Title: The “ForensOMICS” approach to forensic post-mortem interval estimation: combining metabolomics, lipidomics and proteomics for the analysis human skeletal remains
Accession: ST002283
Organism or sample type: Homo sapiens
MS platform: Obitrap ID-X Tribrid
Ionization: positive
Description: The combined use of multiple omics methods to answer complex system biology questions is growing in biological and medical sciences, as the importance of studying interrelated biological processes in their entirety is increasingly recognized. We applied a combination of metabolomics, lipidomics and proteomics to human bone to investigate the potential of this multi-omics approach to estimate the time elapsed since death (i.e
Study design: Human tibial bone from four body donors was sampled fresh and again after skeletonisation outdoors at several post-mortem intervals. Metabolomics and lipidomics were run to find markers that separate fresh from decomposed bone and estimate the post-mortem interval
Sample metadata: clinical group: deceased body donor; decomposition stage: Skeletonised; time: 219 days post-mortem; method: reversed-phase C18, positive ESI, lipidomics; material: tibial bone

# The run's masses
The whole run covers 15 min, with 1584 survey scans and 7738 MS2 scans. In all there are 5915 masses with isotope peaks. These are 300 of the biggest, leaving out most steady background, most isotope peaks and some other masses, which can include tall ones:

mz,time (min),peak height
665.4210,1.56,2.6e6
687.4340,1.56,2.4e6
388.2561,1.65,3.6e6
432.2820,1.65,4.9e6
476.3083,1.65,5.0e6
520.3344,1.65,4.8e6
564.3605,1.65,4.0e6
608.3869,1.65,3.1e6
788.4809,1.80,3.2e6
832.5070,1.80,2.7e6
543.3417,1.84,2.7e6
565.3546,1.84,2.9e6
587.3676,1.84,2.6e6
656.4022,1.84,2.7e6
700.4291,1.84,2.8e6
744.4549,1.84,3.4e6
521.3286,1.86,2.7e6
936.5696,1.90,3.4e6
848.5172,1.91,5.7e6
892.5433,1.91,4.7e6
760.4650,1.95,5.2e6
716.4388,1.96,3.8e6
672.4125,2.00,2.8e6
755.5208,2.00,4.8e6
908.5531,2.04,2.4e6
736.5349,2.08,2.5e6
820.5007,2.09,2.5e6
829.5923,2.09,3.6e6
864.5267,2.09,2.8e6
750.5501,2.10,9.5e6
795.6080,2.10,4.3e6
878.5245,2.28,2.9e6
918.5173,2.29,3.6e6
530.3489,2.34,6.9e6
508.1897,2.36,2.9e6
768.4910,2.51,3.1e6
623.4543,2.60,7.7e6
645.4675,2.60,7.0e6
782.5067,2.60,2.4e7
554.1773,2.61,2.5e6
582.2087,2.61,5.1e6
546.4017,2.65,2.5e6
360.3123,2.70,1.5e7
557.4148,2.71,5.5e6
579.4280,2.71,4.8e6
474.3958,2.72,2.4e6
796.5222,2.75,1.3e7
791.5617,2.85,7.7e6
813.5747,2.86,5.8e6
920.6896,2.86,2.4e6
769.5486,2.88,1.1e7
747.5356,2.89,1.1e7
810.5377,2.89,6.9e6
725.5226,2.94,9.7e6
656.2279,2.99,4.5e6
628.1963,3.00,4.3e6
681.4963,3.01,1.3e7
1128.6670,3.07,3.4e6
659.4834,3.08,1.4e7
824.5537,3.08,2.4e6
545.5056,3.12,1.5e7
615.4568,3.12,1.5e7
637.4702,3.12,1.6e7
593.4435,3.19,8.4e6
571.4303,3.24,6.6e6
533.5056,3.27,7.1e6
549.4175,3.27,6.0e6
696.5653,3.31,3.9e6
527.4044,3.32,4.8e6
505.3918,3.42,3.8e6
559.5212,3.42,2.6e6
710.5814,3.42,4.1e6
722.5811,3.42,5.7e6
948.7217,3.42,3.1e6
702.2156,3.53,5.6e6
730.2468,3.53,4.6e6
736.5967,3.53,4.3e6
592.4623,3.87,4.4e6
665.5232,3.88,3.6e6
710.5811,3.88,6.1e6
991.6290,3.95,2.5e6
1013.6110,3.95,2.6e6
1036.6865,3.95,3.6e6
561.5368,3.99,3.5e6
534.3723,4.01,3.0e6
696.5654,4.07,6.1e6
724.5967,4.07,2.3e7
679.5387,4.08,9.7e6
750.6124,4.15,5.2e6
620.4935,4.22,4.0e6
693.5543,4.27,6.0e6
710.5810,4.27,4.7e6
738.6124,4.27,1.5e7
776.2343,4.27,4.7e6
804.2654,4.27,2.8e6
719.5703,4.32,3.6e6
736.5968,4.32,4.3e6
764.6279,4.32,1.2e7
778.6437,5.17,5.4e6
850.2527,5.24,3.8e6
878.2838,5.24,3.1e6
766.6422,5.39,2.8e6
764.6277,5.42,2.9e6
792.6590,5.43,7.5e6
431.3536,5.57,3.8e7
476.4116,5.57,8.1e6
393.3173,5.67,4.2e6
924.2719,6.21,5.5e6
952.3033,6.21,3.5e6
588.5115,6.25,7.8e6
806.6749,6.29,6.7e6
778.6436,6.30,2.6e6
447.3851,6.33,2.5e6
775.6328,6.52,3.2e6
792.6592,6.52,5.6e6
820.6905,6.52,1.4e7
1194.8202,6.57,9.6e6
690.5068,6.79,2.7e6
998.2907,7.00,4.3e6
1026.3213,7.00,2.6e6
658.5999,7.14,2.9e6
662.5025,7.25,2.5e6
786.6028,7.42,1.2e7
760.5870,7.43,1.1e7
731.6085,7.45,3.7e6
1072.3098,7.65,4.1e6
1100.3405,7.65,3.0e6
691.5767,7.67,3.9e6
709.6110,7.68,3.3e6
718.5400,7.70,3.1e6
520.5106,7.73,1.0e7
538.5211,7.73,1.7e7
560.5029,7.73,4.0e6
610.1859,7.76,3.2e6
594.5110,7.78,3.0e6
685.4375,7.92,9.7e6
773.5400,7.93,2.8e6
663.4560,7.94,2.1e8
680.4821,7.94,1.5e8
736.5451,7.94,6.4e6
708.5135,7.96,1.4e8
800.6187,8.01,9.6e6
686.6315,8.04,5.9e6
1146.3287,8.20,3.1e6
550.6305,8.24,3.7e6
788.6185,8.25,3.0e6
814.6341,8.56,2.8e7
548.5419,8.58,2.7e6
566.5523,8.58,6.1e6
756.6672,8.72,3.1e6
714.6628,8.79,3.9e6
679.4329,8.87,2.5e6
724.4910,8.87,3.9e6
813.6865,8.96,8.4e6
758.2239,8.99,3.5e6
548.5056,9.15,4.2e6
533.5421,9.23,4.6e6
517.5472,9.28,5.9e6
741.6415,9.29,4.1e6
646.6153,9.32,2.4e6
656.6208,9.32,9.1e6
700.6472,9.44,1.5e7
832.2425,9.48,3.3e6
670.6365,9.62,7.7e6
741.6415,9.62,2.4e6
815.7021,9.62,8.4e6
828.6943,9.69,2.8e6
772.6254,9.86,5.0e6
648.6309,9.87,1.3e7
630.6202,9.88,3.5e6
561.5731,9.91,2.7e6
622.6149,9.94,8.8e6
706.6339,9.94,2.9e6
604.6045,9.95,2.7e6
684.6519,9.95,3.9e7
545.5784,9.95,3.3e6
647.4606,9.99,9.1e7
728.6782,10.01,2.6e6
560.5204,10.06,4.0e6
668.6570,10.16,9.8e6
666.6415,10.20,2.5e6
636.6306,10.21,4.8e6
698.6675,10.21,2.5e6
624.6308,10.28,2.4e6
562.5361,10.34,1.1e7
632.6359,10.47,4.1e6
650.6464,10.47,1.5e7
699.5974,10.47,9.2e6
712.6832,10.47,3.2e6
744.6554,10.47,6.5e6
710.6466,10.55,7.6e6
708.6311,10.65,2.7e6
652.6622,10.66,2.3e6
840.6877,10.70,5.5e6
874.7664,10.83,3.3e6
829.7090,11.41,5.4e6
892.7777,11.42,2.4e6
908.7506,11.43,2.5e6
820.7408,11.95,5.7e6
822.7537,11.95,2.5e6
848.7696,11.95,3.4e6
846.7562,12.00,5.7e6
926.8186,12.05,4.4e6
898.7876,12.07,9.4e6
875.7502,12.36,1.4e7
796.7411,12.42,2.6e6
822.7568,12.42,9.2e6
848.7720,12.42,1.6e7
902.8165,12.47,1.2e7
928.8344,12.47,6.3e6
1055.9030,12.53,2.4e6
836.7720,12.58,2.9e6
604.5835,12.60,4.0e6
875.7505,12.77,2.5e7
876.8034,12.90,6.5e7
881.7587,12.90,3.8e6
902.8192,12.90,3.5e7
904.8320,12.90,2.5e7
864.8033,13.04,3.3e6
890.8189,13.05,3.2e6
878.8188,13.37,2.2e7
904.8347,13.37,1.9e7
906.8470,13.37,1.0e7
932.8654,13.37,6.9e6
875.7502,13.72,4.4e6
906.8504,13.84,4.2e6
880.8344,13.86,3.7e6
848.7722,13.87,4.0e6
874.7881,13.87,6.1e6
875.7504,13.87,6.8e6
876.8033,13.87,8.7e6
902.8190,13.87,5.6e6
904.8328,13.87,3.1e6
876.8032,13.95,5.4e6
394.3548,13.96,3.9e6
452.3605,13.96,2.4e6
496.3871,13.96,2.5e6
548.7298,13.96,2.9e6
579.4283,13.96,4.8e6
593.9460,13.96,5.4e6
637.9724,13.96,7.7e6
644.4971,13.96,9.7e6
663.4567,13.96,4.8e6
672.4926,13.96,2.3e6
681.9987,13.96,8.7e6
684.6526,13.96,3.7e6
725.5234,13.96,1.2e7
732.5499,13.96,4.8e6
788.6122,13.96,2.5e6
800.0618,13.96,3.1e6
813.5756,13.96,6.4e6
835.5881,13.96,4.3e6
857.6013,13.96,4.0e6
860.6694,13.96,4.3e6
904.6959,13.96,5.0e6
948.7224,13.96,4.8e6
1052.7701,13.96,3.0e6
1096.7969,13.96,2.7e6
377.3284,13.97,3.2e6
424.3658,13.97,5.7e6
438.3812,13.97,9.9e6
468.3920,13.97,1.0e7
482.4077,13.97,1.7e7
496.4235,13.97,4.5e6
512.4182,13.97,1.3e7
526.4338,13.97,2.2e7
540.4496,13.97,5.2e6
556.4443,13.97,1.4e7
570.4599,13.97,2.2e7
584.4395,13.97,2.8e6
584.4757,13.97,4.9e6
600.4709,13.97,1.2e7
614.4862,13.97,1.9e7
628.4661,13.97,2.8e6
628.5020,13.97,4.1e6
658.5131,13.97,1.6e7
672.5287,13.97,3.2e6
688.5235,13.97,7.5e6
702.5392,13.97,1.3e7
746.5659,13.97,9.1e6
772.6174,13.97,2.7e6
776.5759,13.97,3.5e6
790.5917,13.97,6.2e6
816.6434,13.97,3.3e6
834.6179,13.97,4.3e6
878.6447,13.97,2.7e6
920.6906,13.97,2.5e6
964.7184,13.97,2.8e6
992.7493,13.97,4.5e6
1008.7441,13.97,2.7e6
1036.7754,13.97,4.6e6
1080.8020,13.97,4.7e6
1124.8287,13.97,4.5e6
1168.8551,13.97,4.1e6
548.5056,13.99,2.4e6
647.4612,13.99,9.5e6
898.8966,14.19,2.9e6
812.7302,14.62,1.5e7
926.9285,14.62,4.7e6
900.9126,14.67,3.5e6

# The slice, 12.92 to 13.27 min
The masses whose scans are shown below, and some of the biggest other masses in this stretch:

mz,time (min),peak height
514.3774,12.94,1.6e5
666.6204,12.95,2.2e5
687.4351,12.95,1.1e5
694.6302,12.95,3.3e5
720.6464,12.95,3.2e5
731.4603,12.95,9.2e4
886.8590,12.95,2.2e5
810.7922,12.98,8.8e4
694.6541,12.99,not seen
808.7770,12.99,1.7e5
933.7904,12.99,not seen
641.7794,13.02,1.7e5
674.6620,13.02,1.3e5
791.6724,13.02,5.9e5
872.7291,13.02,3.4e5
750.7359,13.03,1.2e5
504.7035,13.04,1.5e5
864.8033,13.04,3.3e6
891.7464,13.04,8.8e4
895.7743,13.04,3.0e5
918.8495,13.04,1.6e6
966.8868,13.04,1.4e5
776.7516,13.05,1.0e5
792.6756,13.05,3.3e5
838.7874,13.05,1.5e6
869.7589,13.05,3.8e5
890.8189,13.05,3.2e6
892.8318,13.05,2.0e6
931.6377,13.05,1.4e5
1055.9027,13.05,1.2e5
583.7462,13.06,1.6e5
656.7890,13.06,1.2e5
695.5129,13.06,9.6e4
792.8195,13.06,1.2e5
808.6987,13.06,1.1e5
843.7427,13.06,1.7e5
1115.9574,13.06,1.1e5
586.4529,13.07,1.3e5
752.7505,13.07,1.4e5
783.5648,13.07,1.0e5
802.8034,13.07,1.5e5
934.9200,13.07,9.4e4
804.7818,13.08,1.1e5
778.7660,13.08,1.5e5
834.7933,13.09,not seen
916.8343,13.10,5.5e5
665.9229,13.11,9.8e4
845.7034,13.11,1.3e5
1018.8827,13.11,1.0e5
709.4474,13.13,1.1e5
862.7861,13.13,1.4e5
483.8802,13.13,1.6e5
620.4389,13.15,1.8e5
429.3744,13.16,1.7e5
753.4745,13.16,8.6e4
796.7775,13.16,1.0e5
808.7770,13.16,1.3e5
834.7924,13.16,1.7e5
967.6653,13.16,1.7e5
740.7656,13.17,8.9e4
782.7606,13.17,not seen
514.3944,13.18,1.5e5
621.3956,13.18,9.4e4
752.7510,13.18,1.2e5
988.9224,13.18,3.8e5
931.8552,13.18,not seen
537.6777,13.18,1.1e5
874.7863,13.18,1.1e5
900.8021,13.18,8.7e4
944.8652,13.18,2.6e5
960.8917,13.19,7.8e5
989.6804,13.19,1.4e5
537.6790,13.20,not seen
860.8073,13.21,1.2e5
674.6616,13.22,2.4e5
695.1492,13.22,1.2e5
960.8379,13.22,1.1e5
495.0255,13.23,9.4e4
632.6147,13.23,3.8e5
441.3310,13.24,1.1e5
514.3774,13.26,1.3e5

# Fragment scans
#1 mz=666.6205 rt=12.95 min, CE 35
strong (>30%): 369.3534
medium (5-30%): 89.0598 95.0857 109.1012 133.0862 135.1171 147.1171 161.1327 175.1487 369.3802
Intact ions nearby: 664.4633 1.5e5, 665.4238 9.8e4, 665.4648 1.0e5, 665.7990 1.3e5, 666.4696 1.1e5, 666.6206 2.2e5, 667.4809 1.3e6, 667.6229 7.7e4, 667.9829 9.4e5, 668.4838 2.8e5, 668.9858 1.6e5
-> Fragments: 161.1327 C12H17+, 147.1171 C11H15+, 109.1012 C8H13+. Lipid: CE 18:2 (C45H76O2, [M+NH4]+). The chain is known only by its carbons and double bonds.

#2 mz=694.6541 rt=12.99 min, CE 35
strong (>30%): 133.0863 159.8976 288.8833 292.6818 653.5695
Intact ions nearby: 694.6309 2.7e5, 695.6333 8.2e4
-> Reads as inorganic or metal-containing ion. Estimated probability 0.65.

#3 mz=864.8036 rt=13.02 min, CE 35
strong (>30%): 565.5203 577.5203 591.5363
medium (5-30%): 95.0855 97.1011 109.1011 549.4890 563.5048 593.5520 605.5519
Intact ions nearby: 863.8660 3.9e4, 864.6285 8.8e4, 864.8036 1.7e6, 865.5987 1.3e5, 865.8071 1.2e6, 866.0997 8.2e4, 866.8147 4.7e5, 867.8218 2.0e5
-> Fragment formulas: 593.5520 C38H73O4+, 591.5363 C38H71O4+, 577.5203 C37H69O4+, 565.5203 C36H69O4+, 563.5048 C36H67O4+, 549.4890 C35H65O4+. triacylglycerol; TG 51:1; C54H102O6; [M+NH4]+.

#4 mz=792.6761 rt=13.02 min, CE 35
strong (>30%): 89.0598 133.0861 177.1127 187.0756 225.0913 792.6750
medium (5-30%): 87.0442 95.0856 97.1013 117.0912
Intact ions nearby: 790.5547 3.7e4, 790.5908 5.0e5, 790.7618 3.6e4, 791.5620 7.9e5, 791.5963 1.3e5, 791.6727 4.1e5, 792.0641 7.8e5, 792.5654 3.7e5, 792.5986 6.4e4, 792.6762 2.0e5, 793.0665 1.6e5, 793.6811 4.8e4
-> Small ions: 117.0912 C6H13O2+, 97.1013 C7H13+, 95.0856 C7H11+, 89.0598 C4H9O2+, 87.0442 C4H7O2+. Possible markers: 89.0598 (polyethylene glycol unit). The spectrum may be mixed.

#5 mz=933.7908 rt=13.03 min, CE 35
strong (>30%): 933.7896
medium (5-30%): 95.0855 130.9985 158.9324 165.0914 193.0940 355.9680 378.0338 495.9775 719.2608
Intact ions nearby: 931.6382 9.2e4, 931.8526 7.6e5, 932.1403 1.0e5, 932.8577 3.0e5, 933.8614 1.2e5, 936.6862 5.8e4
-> Best ion formula, uncertain: C61H105O6+. This scan alone may not settle the call.

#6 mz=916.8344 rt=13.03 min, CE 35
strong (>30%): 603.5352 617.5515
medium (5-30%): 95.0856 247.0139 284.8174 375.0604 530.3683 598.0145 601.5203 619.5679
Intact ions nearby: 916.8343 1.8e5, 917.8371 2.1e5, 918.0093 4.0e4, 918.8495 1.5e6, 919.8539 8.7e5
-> Fragment formulas: 617.5515 C40H73O4+, 603.5352 C39H71O4+. triacylglycerol; TG 55:3; C58H106O6; [M+NH4]+.

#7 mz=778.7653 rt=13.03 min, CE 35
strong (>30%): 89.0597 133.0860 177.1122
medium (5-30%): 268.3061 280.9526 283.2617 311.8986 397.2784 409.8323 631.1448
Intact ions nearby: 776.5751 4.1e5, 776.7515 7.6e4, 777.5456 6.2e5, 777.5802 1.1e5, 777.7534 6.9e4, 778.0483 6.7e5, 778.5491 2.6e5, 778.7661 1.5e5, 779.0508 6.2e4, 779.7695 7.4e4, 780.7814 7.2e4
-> Small ions: 89.0597 C4H9O2+. Possible markers: 89.0597 (polyethylene glycol unit). The spectrum may be mixed.

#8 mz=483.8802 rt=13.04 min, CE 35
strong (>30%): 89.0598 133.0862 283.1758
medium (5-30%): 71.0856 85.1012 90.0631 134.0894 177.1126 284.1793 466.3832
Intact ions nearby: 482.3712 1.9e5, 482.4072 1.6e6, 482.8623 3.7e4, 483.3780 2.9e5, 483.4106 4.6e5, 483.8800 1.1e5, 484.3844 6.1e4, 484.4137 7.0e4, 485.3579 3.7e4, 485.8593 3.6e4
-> Small ions: 89.0598 C4H9O2+, 85.1012 C6H13+, 71.0856 C5H11+. Possible markers: 89.0598 (polyethylene glycol unit). The spectrum may be mixed.

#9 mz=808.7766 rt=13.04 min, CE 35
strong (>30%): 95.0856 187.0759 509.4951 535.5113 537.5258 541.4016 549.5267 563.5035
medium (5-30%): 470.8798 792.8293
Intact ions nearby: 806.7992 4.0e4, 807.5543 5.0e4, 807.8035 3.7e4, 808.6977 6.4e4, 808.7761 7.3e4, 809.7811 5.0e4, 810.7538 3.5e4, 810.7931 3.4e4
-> Assigned ions: 549.5267 C36H69O3+, 537.5258 C35H69O3+, 509.4951 C33H65O3+, 95.0856 C7H11+. Best ion formula, uncertain: C51H102NO5+.

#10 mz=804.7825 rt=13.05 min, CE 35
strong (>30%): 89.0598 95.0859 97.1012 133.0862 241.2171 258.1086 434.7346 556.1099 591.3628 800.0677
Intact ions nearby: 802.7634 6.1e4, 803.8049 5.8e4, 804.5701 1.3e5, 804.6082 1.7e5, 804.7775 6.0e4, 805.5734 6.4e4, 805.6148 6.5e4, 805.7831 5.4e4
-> Best ion formula, uncertain: C52H102NO4+. This ion alone may not settle the call. The spectrum may be mixed.

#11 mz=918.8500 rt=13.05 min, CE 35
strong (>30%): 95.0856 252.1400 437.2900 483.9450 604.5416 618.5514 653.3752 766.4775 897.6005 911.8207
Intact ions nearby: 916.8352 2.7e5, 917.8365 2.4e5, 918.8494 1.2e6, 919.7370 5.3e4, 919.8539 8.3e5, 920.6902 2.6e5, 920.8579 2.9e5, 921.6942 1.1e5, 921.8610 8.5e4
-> Assigned ions: 437.2900 C25H41O6+, 95.0856 C7H11+. Best ion formula, uncertain: C58H112NO6+. Much of the strong signal is not assigned to this ion.

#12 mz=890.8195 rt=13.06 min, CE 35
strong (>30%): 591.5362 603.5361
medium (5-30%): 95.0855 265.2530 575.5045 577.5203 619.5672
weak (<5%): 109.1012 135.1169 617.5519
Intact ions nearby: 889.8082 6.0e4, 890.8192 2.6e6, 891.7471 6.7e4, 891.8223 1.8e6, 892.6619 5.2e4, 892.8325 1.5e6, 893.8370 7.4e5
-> Fragments: 603.5361 C39H71O4+, 591.5362 C38H71O4+, 95.0855 C7H11+. Lipid: TG 53:2 (C56H104O6, [M+NH4]+).

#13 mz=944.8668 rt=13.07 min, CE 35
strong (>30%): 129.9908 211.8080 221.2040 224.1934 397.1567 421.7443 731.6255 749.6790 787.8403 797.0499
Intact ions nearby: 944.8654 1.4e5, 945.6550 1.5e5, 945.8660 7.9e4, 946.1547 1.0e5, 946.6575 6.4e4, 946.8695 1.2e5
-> Best ion formula, uncertain: C60H114NO6+. Much of the strong signal is not assigned to this ion.

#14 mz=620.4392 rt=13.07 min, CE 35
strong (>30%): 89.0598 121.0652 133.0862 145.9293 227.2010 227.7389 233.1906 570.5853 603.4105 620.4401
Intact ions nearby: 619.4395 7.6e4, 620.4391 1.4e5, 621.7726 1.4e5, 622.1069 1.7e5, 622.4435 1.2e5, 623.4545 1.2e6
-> Peaks explained: 603.4105 C32H59O10+, 233.1906 C16H25O+, 227.2010 C14H27O2+, 121.0652 C8H9O+, 89.0598 C4H9O2+. Ion formula C32H62NO10+; adduct and structure open. Estimated probability 0.97.

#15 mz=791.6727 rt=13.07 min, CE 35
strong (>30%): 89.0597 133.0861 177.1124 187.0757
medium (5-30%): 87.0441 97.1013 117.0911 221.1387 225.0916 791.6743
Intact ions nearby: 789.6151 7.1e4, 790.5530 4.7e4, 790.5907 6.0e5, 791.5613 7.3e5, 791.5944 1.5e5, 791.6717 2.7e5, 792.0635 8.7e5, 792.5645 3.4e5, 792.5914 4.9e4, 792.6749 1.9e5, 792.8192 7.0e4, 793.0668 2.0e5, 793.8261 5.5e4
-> Small ions: 117.0911 C6H13O2+, 97.1013 C7H13+, 89.0597 C4H9O2+, 87.0441 C4H7O2+. Possible markers: 89.0597 (polyethylene glycol unit). The spectrum may be mixed.

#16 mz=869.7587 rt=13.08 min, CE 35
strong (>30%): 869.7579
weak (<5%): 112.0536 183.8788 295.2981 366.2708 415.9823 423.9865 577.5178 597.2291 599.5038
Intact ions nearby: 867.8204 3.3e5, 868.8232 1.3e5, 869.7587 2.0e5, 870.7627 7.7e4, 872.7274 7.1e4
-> Elutes with scan 3, and together they fit one molecule, C54H102O6, as [M+NH4]+ there and [M+Na]+ here. Going by this scan only: Best ion formula, uncertain: C56H101O6+. This scan alone may not settle the call.

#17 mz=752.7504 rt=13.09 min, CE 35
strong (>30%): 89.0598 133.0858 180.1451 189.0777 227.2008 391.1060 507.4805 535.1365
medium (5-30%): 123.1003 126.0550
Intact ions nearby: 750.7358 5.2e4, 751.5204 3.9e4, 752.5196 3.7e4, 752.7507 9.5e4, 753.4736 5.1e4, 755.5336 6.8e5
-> Small ions: 126.0550 C6H8NO2+, 89.0598 C4H9O2+. Possible markers: 89.0598 (polyethylene glycol unit).

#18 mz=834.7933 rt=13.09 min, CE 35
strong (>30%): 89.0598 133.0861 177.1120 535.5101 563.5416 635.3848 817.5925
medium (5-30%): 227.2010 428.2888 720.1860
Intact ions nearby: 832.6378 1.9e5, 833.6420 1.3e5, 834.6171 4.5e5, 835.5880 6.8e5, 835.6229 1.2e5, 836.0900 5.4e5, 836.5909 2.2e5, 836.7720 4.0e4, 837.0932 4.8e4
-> Best ion formula, uncertain: C53H104NO5+.

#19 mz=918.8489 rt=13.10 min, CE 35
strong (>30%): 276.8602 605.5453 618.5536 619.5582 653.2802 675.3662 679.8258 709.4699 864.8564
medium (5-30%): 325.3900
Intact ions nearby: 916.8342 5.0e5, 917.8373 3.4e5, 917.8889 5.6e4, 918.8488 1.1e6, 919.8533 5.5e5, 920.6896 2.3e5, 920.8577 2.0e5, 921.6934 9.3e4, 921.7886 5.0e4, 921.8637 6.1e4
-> Ion formula C58H112NO6+; adduct and structure open. This scan alone may not settle the call.

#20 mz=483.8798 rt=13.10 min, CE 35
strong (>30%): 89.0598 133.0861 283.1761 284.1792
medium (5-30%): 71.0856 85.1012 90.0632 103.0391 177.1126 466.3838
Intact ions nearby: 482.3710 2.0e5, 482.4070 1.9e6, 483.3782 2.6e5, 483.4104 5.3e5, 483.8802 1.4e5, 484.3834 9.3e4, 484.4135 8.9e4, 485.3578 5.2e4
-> Small ions: 103.0391 C4H7O3+, 89.0598 C4H9O2+, 85.1012 C6H13+, 71.0856 C5H11+. Possible markers: 89.0598 (polyethylene glycol unit). The spectrum may be mixed.

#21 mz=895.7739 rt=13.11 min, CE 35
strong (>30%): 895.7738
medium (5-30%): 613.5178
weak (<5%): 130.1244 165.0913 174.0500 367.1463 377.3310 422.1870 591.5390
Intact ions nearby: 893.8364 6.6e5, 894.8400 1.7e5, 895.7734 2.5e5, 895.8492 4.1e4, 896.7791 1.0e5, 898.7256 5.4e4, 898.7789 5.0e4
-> Comes out with scan 12, and together they fit one molecule, C56H104O6, as [M+NH4]+ there and [M+Na]+ here. That would make the ion C56H104NaO6+.

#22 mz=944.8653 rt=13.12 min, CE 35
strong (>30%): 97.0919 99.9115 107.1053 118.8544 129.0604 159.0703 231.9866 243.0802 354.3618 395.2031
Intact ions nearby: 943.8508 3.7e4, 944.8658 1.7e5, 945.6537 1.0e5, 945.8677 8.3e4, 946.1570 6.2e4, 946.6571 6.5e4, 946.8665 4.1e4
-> Best ion formula, uncertain: C60H114NO6+. Much of the strong signal is not assigned to this ion.

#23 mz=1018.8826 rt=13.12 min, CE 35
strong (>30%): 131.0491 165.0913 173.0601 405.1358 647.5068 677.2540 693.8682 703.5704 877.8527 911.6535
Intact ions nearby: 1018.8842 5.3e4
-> Fragment formulas: 877.8527 C64H109+, 173.0601 C11H9O2+, 165.0913 C10H13O2+, 131.0491 C9H7O+. Likely formula C66H112O6 ([M+NH4]+, ion C66H116NO6+).

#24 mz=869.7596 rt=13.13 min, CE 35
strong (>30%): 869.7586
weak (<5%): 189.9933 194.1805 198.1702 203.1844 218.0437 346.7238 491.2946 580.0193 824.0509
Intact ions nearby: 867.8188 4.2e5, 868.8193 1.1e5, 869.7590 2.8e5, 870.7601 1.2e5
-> Elutes with scan 3, and the two masses fit one molecule, C54H102O6, as [M+NH4]+ there and [M+Na]+ here. That would make the ion C54H102NaO6+.

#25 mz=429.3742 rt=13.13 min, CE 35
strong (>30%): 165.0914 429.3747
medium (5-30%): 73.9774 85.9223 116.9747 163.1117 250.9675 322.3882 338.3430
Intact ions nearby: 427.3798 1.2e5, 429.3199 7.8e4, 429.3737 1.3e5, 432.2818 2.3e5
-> Peaks explained: 165.0914 C10H13O2+, 163.1117 C11H15O+. Best ion formula, uncertain: C29H49O2+. May be an in-source fragment. Estimated probability 0.71.

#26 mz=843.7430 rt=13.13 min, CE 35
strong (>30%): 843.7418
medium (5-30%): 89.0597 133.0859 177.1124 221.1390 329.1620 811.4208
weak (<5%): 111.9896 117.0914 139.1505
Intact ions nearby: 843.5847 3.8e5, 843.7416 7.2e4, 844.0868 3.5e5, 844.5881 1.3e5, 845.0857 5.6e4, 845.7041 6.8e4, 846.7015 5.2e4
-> Best ion formula, uncertain: C52H100NaO6+. The spectrum may be mixed.

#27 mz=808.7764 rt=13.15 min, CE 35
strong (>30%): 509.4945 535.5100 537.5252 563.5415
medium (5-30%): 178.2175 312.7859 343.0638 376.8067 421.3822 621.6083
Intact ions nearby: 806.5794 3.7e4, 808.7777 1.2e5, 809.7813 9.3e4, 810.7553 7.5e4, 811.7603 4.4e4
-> Assigned ions: 563.5415 C37H71O3+, 537.5252 C35H69O3+, 535.5100 C35H67O3+, 509.4945 C33H65O3+. Ion formula C51H102NO5+; adduct and structure open. Estimated probability 1.00.

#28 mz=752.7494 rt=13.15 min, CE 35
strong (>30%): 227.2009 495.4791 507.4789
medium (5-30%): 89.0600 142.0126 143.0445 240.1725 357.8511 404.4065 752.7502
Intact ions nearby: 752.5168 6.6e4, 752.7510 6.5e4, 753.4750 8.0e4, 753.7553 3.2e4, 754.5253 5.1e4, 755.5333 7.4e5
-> Small ions: 89.0600 C4H9O2+. Ranked ion formulas (unconfirmed): C48H98NO4+ 0.32. The spectrum may be mixed.

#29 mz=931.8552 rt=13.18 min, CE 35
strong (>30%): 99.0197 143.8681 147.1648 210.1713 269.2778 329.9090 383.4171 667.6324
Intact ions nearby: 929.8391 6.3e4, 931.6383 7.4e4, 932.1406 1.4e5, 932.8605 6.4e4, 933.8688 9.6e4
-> Best ion formula, uncertain: C59H112NO6+. The selected precursor is its M+1 isotope peak.

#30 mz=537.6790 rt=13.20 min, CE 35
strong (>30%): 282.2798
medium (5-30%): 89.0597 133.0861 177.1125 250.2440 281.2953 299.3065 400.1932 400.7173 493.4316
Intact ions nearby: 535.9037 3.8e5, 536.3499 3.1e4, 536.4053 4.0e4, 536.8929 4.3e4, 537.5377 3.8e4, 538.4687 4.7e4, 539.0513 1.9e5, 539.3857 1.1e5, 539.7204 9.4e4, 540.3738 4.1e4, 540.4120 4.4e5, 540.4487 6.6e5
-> Small ions: 89.0597 C4H9O2+. Possible markers: 89.0597 (polyethylene glycol unit).

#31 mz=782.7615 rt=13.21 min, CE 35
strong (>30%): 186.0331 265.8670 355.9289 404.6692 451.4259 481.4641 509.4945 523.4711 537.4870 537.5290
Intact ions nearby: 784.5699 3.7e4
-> Best ion formula, uncertain: C49H100NO5+.

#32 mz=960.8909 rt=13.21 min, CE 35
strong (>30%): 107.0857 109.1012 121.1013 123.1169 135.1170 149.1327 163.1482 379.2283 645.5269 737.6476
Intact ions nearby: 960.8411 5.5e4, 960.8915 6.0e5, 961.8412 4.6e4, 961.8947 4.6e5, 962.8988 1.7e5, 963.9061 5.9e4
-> Best ion formula, uncertain: C61H116NO6+.

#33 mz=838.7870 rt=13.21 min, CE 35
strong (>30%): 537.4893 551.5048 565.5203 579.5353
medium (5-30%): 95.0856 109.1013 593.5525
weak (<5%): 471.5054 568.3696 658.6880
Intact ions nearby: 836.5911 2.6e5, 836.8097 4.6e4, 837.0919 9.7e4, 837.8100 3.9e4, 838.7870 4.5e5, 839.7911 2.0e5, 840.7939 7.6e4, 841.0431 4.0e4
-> Assigned product ions: 579.5353 C37H71O4+, 565.5203 C36H69O4+, 551.5048 C35H67O4+, 537.4893 C34H65O4+. Lipid: TG 49:0 (C52H100O6, [M+NH4]+).

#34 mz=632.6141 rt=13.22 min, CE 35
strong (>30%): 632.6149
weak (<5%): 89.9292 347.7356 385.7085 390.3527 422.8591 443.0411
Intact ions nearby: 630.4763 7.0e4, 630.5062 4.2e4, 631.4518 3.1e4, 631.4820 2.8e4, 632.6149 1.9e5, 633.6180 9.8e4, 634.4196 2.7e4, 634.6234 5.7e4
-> Reads as inorganic or metal-containing ion. Estimated probability 0.65.

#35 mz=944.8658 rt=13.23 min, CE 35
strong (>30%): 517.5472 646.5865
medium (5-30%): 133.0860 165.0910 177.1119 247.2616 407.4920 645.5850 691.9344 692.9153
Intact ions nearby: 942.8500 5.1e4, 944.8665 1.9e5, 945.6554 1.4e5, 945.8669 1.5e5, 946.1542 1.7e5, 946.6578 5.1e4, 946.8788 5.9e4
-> Best ion formula, uncertain: C60H114NO6+. Much of the strong signal is not assigned to this ion.

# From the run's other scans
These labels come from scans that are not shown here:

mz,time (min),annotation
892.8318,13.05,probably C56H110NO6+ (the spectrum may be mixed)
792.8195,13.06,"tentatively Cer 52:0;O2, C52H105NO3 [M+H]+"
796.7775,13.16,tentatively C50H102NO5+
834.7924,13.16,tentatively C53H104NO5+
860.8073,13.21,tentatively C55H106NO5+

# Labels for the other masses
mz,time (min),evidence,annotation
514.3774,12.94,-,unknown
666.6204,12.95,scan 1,"CE 18:2, C45H76O2 [M+NH4]+"
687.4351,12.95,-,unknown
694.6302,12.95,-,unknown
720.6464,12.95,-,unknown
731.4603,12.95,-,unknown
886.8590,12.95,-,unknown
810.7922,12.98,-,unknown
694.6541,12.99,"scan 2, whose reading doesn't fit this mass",unknown
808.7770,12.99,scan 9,tentatively C51H102NO5+
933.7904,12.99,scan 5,"tentatively C61H105O6+ (not in the survey scan, so doubtful)"
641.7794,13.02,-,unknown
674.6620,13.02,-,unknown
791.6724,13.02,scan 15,unknown
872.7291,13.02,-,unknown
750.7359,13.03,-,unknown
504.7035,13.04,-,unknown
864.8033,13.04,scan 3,"TG 51:1, C54H102O6 [M+NH4]+"
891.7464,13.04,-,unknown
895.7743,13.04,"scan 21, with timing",probably [M+Na]+ of the molecule that gives 890.8189 (TG 53:2)
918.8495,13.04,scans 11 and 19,tentatively C58H112NO6+ (the spectrum may be mixed)
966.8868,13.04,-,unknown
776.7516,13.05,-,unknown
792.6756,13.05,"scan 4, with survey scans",probably an isotope peak of 791.6724
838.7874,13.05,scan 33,"TG 49:0, C52H100O6 [M+NH4]+"
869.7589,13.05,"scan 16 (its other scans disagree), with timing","tentatively C56H101O6+, though it may just be [M+Na]+ of the molecule that gives 864.8033 (TG 51:1)"
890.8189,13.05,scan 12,"TG 53:2, C56H104O6 [M+NH4]+"
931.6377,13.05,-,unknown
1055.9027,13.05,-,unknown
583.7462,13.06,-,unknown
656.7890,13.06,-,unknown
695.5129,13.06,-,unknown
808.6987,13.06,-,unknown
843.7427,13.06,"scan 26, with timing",probably [M+Na]+ of the molecule that gives 838.7874 (TG 49:0)
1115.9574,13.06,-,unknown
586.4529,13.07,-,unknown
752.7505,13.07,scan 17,unknown
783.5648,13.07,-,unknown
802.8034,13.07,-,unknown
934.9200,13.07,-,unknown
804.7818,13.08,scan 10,tentatively C52H102NO4+ (the spectrum may be mixed)
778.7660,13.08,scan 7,unknown
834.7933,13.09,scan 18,"tentatively C53H104NO5+ (not in the survey scan, so doubtful)"
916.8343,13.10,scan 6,"TG 55:3, C58H106O6 [M+NH4]+"
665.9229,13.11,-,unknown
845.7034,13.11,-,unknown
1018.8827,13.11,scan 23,probably C66H112O6 [M+NH4]+
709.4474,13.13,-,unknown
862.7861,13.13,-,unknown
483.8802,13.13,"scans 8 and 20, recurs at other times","unknown (perhaps background, or a peak's tail)"
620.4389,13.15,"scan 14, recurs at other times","C32H62NO10+ (perhaps background, or a peak's tail)"
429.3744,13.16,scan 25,tentatively C29H49O2+
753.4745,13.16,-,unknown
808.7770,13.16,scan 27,C51H102NO5+
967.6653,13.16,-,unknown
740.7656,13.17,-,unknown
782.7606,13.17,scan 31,"tentatively C49H100NO5+ (not in the survey scan, so doubtful)"
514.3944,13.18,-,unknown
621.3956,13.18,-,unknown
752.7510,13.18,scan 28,unknown
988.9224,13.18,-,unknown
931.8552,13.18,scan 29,"perhaps an isotope peak of C59H112NO6+ (not in the survey scan, so doubtful)"
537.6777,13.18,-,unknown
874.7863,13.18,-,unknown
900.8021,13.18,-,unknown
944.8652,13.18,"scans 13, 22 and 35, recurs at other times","tentatively C60H114NO6+ (the spectrum may be mixed) (perhaps background, or a peak's tail)"
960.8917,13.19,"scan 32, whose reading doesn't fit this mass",unknown
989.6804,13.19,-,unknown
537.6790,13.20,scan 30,unknown
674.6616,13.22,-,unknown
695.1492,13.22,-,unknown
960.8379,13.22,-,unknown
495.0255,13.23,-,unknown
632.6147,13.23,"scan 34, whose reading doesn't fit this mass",unknown
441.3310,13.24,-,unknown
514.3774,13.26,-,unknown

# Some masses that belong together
- At 13.05 min, 2 masses probably come from one molecule, TG 53:2 (C56H104O6): 890.8189 [M+NH4]+ and 895.7743 [M+Na]+.
- At 13.05 min, 2 masses probably come from one molecule, TG 49:0 (C52H100O6): 838.7874 [M+NH4]+ and 843.7427 [M+Na]+.